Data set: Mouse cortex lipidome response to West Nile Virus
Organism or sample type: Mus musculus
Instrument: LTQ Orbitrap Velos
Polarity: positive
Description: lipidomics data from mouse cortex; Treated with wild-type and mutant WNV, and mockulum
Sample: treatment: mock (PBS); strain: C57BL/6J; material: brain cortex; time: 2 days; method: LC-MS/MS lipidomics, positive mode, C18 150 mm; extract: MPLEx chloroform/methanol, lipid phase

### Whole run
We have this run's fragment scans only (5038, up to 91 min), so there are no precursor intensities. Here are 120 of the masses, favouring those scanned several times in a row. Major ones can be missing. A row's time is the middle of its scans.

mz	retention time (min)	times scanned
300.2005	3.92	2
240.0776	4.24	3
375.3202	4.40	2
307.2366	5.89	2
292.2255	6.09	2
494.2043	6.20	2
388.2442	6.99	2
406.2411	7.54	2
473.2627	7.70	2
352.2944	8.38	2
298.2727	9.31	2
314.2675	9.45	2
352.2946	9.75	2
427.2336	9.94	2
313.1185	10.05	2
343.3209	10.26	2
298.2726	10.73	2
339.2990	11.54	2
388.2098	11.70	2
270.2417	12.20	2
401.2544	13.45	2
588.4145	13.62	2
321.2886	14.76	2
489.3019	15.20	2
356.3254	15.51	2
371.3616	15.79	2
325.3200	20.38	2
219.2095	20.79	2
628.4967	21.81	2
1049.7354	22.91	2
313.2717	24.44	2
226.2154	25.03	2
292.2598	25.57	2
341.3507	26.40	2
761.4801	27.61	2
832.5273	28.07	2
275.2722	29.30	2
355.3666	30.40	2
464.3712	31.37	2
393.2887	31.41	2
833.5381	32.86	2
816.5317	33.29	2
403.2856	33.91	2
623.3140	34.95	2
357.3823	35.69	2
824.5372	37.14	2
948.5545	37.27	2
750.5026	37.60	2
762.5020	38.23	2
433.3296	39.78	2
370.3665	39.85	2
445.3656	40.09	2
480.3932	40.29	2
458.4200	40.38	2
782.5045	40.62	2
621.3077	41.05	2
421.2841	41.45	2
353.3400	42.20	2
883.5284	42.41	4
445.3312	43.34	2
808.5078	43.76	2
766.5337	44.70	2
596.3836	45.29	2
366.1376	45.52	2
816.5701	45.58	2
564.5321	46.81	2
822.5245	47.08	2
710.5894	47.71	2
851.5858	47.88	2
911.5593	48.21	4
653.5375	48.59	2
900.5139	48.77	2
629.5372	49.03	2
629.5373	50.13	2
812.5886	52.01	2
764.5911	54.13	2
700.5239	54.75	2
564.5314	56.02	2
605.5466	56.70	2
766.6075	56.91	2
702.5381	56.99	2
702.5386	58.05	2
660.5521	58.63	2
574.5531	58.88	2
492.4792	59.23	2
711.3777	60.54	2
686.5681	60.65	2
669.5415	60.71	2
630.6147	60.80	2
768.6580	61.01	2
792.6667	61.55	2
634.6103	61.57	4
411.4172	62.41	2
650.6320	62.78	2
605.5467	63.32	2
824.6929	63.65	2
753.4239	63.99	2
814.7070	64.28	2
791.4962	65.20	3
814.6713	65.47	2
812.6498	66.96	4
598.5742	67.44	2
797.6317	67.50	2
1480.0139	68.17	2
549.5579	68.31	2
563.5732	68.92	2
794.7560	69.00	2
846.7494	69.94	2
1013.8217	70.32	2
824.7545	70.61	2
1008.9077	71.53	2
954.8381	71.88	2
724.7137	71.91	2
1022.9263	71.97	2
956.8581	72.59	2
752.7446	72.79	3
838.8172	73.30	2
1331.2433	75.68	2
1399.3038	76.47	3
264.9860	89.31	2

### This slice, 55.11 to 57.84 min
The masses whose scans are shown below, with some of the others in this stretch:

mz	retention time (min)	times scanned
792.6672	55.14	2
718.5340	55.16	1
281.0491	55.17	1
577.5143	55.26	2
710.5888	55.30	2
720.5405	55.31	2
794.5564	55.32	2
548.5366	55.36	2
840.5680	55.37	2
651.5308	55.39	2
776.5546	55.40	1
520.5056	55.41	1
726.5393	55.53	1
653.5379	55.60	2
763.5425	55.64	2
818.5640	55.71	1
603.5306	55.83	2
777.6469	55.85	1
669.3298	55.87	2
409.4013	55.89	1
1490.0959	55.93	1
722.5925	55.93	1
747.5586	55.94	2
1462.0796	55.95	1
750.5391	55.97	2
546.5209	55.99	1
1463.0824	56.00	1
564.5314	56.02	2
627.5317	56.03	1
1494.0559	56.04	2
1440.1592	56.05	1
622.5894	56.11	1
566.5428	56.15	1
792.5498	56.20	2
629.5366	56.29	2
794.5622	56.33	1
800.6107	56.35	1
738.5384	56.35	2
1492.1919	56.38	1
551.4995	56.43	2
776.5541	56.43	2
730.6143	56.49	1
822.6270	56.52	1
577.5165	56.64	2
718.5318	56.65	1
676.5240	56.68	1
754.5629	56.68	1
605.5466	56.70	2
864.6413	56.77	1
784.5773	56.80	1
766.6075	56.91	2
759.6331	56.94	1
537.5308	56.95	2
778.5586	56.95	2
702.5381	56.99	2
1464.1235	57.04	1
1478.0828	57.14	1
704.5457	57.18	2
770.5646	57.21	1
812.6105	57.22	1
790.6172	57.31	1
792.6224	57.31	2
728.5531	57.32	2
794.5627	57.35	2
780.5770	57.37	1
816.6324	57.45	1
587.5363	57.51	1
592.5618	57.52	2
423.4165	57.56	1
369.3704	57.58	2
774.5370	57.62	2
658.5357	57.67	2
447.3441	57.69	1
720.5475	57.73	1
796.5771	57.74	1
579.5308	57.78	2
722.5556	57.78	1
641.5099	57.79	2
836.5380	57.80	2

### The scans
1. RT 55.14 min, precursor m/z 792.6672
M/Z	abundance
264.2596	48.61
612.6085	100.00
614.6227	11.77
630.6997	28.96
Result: Best ion formula, uncertain: C48H90NO7+.
Assigned peaks: 612.6085 C42H78NO+; 614.6227 C42H80NO+

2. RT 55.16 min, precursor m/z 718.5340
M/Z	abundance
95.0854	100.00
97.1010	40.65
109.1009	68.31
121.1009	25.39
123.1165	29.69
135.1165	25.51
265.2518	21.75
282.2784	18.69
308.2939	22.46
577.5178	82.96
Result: Ion formula C39H77NO8P+; adduct and structure open.
Assigned peaks: 95.0854 C7H11+; 97.1010 C7H13+; 109.1009 C8H13+; 121.1009 C9H13+; 123.1165 C9H15+; 135.1165 C10H15+; 265.2518 C18H33O+; 282.2784 C18H36NO+; 308.2939 C20H38NO+; 577.5178 C37H69O4+

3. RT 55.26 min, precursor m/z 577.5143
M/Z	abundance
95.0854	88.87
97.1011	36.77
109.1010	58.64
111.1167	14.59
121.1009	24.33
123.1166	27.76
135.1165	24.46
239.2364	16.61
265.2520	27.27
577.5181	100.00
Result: Ion formula C37H69O4+; adduct and structure open. Likely class: Glycerolipids.
Assigned peaks: 95.0854 C7H11+; 97.1011 C7H13+; 109.1010 C8H13+; 111.1167 C8H15+; 121.1009 C9H13+; 123.1166 C9H15+; 135.1165 C10H15+; 239.2364 C16H31O+; 265.2520 C18H33O+; 577.5181 C37H69O4+ (precursor)

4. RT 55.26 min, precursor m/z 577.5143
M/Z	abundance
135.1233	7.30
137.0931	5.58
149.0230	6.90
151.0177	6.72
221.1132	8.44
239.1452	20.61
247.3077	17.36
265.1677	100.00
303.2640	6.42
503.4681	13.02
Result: Ion formula C37H69O4+; adduct and structure open. A better scan would help confirm this.

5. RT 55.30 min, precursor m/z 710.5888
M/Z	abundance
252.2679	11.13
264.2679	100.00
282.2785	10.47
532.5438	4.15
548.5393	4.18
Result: Likely formula C42H81NO8 ([M+H-H2O]+, ion C42H80NO7+).
Assigned peaks: 252.2679 C17H34N+; 264.2679 C18H34N+; 282.2785 C18H36NO+; 532.5438 C36H70NO+; 548.5393 C36H70NO2+

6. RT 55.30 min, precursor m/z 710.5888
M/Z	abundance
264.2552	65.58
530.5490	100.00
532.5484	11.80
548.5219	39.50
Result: Best ion formula, uncertain: C42H80NO7+. A better scan would help confirm this.

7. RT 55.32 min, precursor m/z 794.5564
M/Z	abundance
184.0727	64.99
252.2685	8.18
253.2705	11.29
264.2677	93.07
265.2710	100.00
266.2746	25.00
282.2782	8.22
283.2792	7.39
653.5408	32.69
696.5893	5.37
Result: Best ion formula, uncertain: C45H79NO8P+. The selected precursor is its M+2 isotope peak.

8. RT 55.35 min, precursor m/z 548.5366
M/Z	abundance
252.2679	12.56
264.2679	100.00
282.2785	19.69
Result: Level 3: Cer 18:1;O2/18:0 | C36H71NO3 | [M+H-H2O]+.
Assigned peaks: 252.2679 C17H34N+; 264.2679 C18H34N+; 282.2785 C18H36NO+

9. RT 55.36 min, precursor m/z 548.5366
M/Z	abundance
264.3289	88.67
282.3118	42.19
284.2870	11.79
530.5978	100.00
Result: Ion formula C36H70NO2+; adduct and structure open. A better scan would help confirm this. Much of the strong signal is not assigned to this ion.

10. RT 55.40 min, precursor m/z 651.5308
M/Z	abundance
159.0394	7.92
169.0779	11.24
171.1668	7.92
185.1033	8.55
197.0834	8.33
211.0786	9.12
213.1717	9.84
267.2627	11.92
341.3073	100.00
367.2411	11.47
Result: Ion formula C43H71O4+; adduct and structure open. A better scan would help confirm this.

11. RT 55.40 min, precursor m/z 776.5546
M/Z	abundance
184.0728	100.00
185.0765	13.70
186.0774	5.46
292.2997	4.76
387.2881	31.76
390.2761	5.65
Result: Ion formula C45H79NO7P+; adduct and structure open. Likely class: Glycerophospholipids.
Assigned peaks: 184.0728 C5H15NO4P+; 292.2997 C20H38N+; 387.2881 C25H39O3+; 390.2761 C20H41NO4P+

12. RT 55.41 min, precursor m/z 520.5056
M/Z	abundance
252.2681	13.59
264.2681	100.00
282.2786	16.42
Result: [M+H-H2O]+ of Cer 18:1;O2/16:0, C34H67NO3 (rule-based lipid annotation).
Assigned peaks: 252.2681 C17H34N+; 264.2681 C18H34N+; 282.2786 C18H36NO+

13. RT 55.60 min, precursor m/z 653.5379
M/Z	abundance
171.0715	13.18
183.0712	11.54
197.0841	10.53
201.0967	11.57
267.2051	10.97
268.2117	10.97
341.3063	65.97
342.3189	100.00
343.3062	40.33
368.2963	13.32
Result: Best ion formula, uncertain: C43H71O4+. The selected precursor is its M+2 isotope peak.

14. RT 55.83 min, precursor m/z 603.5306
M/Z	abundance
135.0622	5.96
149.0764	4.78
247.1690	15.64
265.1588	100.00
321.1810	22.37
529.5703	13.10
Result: Ion formula C39H71O4+; adduct and structure open. A better scan would help confirm this.

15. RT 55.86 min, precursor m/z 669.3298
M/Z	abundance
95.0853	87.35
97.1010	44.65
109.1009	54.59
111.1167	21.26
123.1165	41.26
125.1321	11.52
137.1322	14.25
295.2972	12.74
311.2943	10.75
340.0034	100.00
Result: By mass alone: 137.1322 C10H17+, 125.1321 C9H17+, 123.1165 C9H15+, 111.1167 C8H15+, 109.1009 C8H13+, 97.1010 C7H13+, 95.0853 C7H11+. Formula: undetermined. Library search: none.

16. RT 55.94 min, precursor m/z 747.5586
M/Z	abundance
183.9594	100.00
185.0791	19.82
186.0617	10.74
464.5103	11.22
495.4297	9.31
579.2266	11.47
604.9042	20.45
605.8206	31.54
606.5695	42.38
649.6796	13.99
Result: Best ion formula, uncertain: C40H80N2O8P+. A better scan would help confirm this. Much of the strong signal is not assigned to this ion.

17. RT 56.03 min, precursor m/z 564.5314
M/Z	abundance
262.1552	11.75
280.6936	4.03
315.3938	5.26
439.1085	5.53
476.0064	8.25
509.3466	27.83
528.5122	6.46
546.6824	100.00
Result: Ion formula C36H70NO3+; adduct and structure open. A better scan would help confirm this. Much of the strong signal is not assigned to this ion.

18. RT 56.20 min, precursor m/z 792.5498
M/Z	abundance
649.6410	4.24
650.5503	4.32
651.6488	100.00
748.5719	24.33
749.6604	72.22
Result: Ion formula C45H79NO8P+; adduct and structure open. A better scan would help confirm this. Much of the strong signal is not assigned to this ion.

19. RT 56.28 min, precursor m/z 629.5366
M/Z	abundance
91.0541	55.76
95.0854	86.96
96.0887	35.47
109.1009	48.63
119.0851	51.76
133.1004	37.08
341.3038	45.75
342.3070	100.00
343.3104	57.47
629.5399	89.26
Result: By mass alone: 133.1004 C10H13+, 119.0851 C9H11+, 109.1009 C8H13+, 95.0854 C7H11+, 91.0541 C7H7+. Possible markers: 91.0541 (benzyl or tropylium). Formula: undetermined. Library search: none.

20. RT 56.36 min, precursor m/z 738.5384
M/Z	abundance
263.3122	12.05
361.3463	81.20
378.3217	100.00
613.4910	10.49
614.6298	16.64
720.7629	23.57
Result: Ion formula C42H77NO7P+; adduct and structure open. A better scan would help confirm this.

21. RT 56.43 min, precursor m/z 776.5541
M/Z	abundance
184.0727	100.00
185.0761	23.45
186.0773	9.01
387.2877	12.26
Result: Ion formula C45H79NO7P+; adduct and structure open.
Assigned peaks: 184.0727 C5H15NO4P+; 387.2877 C25H39O3+

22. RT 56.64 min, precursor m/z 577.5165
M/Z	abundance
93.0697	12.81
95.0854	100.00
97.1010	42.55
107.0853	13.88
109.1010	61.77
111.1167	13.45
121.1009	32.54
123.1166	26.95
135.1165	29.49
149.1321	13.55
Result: Ion formula C37H69O4+; adduct and structure open.
Assigned peaks: 93.0697 C7H9+; 95.0854 C7H11+; 97.1010 C7H13+; 107.0853 C8H11+; 109.1010 C8H13+; 111.1167 C8H15+; 121.1009 C9H13+; 123.1166 C9H15+; 135.1165 C10H15+; 149.1321 C11H17+

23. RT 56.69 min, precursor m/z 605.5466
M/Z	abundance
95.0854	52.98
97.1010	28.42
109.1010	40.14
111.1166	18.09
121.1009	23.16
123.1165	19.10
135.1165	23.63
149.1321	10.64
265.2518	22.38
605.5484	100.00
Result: Likely formula C39H74O5 ([M+H-H2O]+, ion C39H73O4+).
Assigned peaks: 95.0854 C7H11+; 97.1010 C7H13+; 109.1010 C8H13+; 111.1166 C8H15+; 121.1009 C9H13+; 123.1165 C9H15+; 135.1165 C10H15+; 149.1321 C11H17+; 265.2518 C18H33O+; 605.5484 C39H73O4+ (precursor)

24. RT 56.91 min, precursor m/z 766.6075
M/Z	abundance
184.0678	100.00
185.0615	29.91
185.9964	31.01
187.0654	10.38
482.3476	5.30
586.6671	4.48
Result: Best ion formula, uncertain: C45H85NO6P+. Much of the strong signal is not assigned to this ion.

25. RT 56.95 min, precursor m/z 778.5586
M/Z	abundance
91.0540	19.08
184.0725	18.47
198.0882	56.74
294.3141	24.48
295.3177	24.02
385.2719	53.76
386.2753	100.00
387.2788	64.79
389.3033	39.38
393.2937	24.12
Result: By mass alone: 91.0540 C7H7+. Possible markers: 91.0540 (benzyl or tropylium). Formula: undetermined. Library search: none.

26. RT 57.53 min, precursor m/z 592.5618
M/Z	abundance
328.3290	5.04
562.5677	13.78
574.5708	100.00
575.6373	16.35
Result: Likely inorganic or metal-containing ion.

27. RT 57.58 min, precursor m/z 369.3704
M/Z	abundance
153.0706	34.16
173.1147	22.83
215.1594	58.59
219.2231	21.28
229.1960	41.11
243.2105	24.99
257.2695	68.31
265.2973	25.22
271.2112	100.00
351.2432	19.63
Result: Best ion formula, uncertain: C24H49O2+. A better scan would help confirm this. Much of the strong signal is not assigned to this ion.

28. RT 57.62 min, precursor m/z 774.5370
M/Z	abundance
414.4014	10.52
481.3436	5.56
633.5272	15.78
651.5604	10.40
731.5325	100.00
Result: A weak lead: PE O-38:5, C43H78NO7P, [M+Na]+.
Assigned peaks: 481.3436 C28H50O4P+; 731.5325 C42H77NaO6P+ (HNCO lost)

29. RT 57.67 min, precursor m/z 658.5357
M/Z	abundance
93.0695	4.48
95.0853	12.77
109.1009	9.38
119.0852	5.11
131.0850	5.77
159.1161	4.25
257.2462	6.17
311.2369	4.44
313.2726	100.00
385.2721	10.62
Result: C41H68O5, seen as [M+NH4]+: DG 16:0_22:6.
Assigned peaks: 93.0695 C7H9+; 95.0853 C7H11+; 109.1009 C8H13+; 119.0852 C9H11+; 131.0850 C10H11+; 159.1161 C12H15+; 257.2462 C16H33O2+; 311.2369 C22H31O+; 313.2726 C19H37O3+; 385.2721 C25H37O3+

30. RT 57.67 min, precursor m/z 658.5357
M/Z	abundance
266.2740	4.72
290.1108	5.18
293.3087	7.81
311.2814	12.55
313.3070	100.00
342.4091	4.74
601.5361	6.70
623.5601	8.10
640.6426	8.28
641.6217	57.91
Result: Ion formula C41H72NO5+; adduct and structure open. A better scan would help confirm this.

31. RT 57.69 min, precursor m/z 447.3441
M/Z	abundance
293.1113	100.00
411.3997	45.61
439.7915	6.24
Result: Best ion formula, uncertain: C28H47O4+. Much of the strong signal is not assigned to this ion.

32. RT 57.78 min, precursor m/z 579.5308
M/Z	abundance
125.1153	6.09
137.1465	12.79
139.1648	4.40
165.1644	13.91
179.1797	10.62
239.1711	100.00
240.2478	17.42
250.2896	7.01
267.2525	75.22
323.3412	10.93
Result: Ion formula C37H71O4+; adduct and structure open. A better scan would help confirm this.

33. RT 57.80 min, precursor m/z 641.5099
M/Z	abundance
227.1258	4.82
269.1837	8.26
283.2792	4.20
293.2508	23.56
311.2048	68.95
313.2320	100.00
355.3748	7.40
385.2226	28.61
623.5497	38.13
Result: Ion formula C41H69O5+; adduct and structure open. A better scan would help confirm this. Much of the strong signal is not assigned to this ion.

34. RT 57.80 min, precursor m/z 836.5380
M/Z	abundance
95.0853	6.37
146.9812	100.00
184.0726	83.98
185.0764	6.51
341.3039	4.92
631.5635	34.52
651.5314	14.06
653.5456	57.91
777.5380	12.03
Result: Best ion formula, uncertain: C46H79NO10P+.

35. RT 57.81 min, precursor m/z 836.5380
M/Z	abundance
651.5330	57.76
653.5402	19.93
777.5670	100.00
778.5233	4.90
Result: Level 3: PS 40:6 | C46H78NO10P | [M+H]+.

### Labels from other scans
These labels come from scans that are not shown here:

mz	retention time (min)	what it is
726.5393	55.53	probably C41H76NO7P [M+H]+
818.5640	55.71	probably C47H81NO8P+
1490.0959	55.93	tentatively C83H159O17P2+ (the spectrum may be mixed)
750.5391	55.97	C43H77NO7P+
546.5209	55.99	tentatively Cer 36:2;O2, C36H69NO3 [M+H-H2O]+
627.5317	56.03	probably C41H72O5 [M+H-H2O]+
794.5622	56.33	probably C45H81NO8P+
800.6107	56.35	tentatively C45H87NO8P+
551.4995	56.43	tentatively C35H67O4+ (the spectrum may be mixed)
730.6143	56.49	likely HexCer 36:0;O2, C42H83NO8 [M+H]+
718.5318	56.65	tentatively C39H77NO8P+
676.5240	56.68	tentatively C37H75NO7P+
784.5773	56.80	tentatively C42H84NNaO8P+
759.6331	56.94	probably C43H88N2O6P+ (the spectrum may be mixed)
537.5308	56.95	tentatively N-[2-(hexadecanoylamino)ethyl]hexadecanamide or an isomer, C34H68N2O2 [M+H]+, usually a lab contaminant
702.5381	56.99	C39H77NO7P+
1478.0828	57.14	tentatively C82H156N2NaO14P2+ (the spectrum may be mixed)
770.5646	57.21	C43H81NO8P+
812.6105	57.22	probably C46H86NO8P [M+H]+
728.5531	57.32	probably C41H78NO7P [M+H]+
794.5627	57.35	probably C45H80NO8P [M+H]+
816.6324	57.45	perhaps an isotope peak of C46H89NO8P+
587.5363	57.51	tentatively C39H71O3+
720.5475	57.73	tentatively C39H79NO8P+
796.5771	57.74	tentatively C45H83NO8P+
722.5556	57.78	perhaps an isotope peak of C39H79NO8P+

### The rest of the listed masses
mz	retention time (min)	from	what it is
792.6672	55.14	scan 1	tentatively C48H90NO7+
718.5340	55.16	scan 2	C39H77NO8P+
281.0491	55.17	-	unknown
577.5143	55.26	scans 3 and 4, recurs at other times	C37H69O4+ (perhaps background, or a peak's tail)
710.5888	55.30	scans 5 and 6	probably C42H81NO8 [M+H-H2O]+
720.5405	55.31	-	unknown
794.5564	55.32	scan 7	perhaps an isotope peak of C45H79NO8P+
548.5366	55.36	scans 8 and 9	Cer 18:1;O2/18:0, C36H71NO3 [M+H-H2O]+
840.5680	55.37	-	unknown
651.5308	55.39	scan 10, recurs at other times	probably C43H71O4+ (perhaps background, or a peak's tail)
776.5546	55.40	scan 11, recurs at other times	C45H79NO7P+ (perhaps background, or a peak's tail)
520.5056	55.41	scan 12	Cer 18:1;O2/16:0, C34H67NO3 [M+H-H2O]+
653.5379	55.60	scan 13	perhaps an isotope peak of C43H71O4+
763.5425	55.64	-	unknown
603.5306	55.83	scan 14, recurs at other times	probably C39H71O4+ (perhaps background, or a peak's tail)
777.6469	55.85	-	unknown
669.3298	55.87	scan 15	unknown
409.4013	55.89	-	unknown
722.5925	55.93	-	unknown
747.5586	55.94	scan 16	tentatively C40H80N2O8P+ (the spectrum may be mixed)
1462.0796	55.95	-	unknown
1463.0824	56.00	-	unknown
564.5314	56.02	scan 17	probably C36H70NO3+ (the spectrum may be mixed)
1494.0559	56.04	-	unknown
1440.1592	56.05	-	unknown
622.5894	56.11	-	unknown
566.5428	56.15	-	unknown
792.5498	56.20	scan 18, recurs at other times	probably C45H79NO8P+ (the spectrum may be mixed) (perhaps background, or a peak's tail)
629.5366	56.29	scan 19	unknown
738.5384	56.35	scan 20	probably C42H77NO7P+
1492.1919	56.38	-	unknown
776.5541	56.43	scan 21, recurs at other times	C45H79NO7P+ (perhaps background, or a peak's tail)
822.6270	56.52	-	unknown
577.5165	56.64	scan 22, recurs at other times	C37H69O4+ (perhaps background, or a peak's tail)
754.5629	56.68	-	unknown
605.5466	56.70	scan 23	probably C39H74O5 [M+H-H2O]+
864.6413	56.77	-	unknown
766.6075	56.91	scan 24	tentatively C45H85NO6P+ (the spectrum may be mixed)
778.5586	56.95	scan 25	unknown
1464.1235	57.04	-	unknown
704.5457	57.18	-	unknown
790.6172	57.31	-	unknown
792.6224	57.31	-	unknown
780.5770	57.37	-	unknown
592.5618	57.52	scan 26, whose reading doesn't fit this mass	unknown
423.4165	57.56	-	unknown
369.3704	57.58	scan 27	tentatively C24H49O2+ (the spectrum may be mixed)
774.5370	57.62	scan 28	tentatively PE O-38:5, C43H78NO7P [M+Na]+
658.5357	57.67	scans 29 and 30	putatively DG 16:0_22:6, C41H68O5 [M+NH4]+
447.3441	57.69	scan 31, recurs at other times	tentatively C28H47O4+ (the spectrum may be mixed) (perhaps background, or a peak's tail)
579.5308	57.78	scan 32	probably C37H71O4+
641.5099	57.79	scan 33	probably C41H69O5+ (the spectrum may be mixed)
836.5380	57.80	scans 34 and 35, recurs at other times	PS 40:6, C46H78NO10P [M+H]+ (perhaps background, or a peak's tail)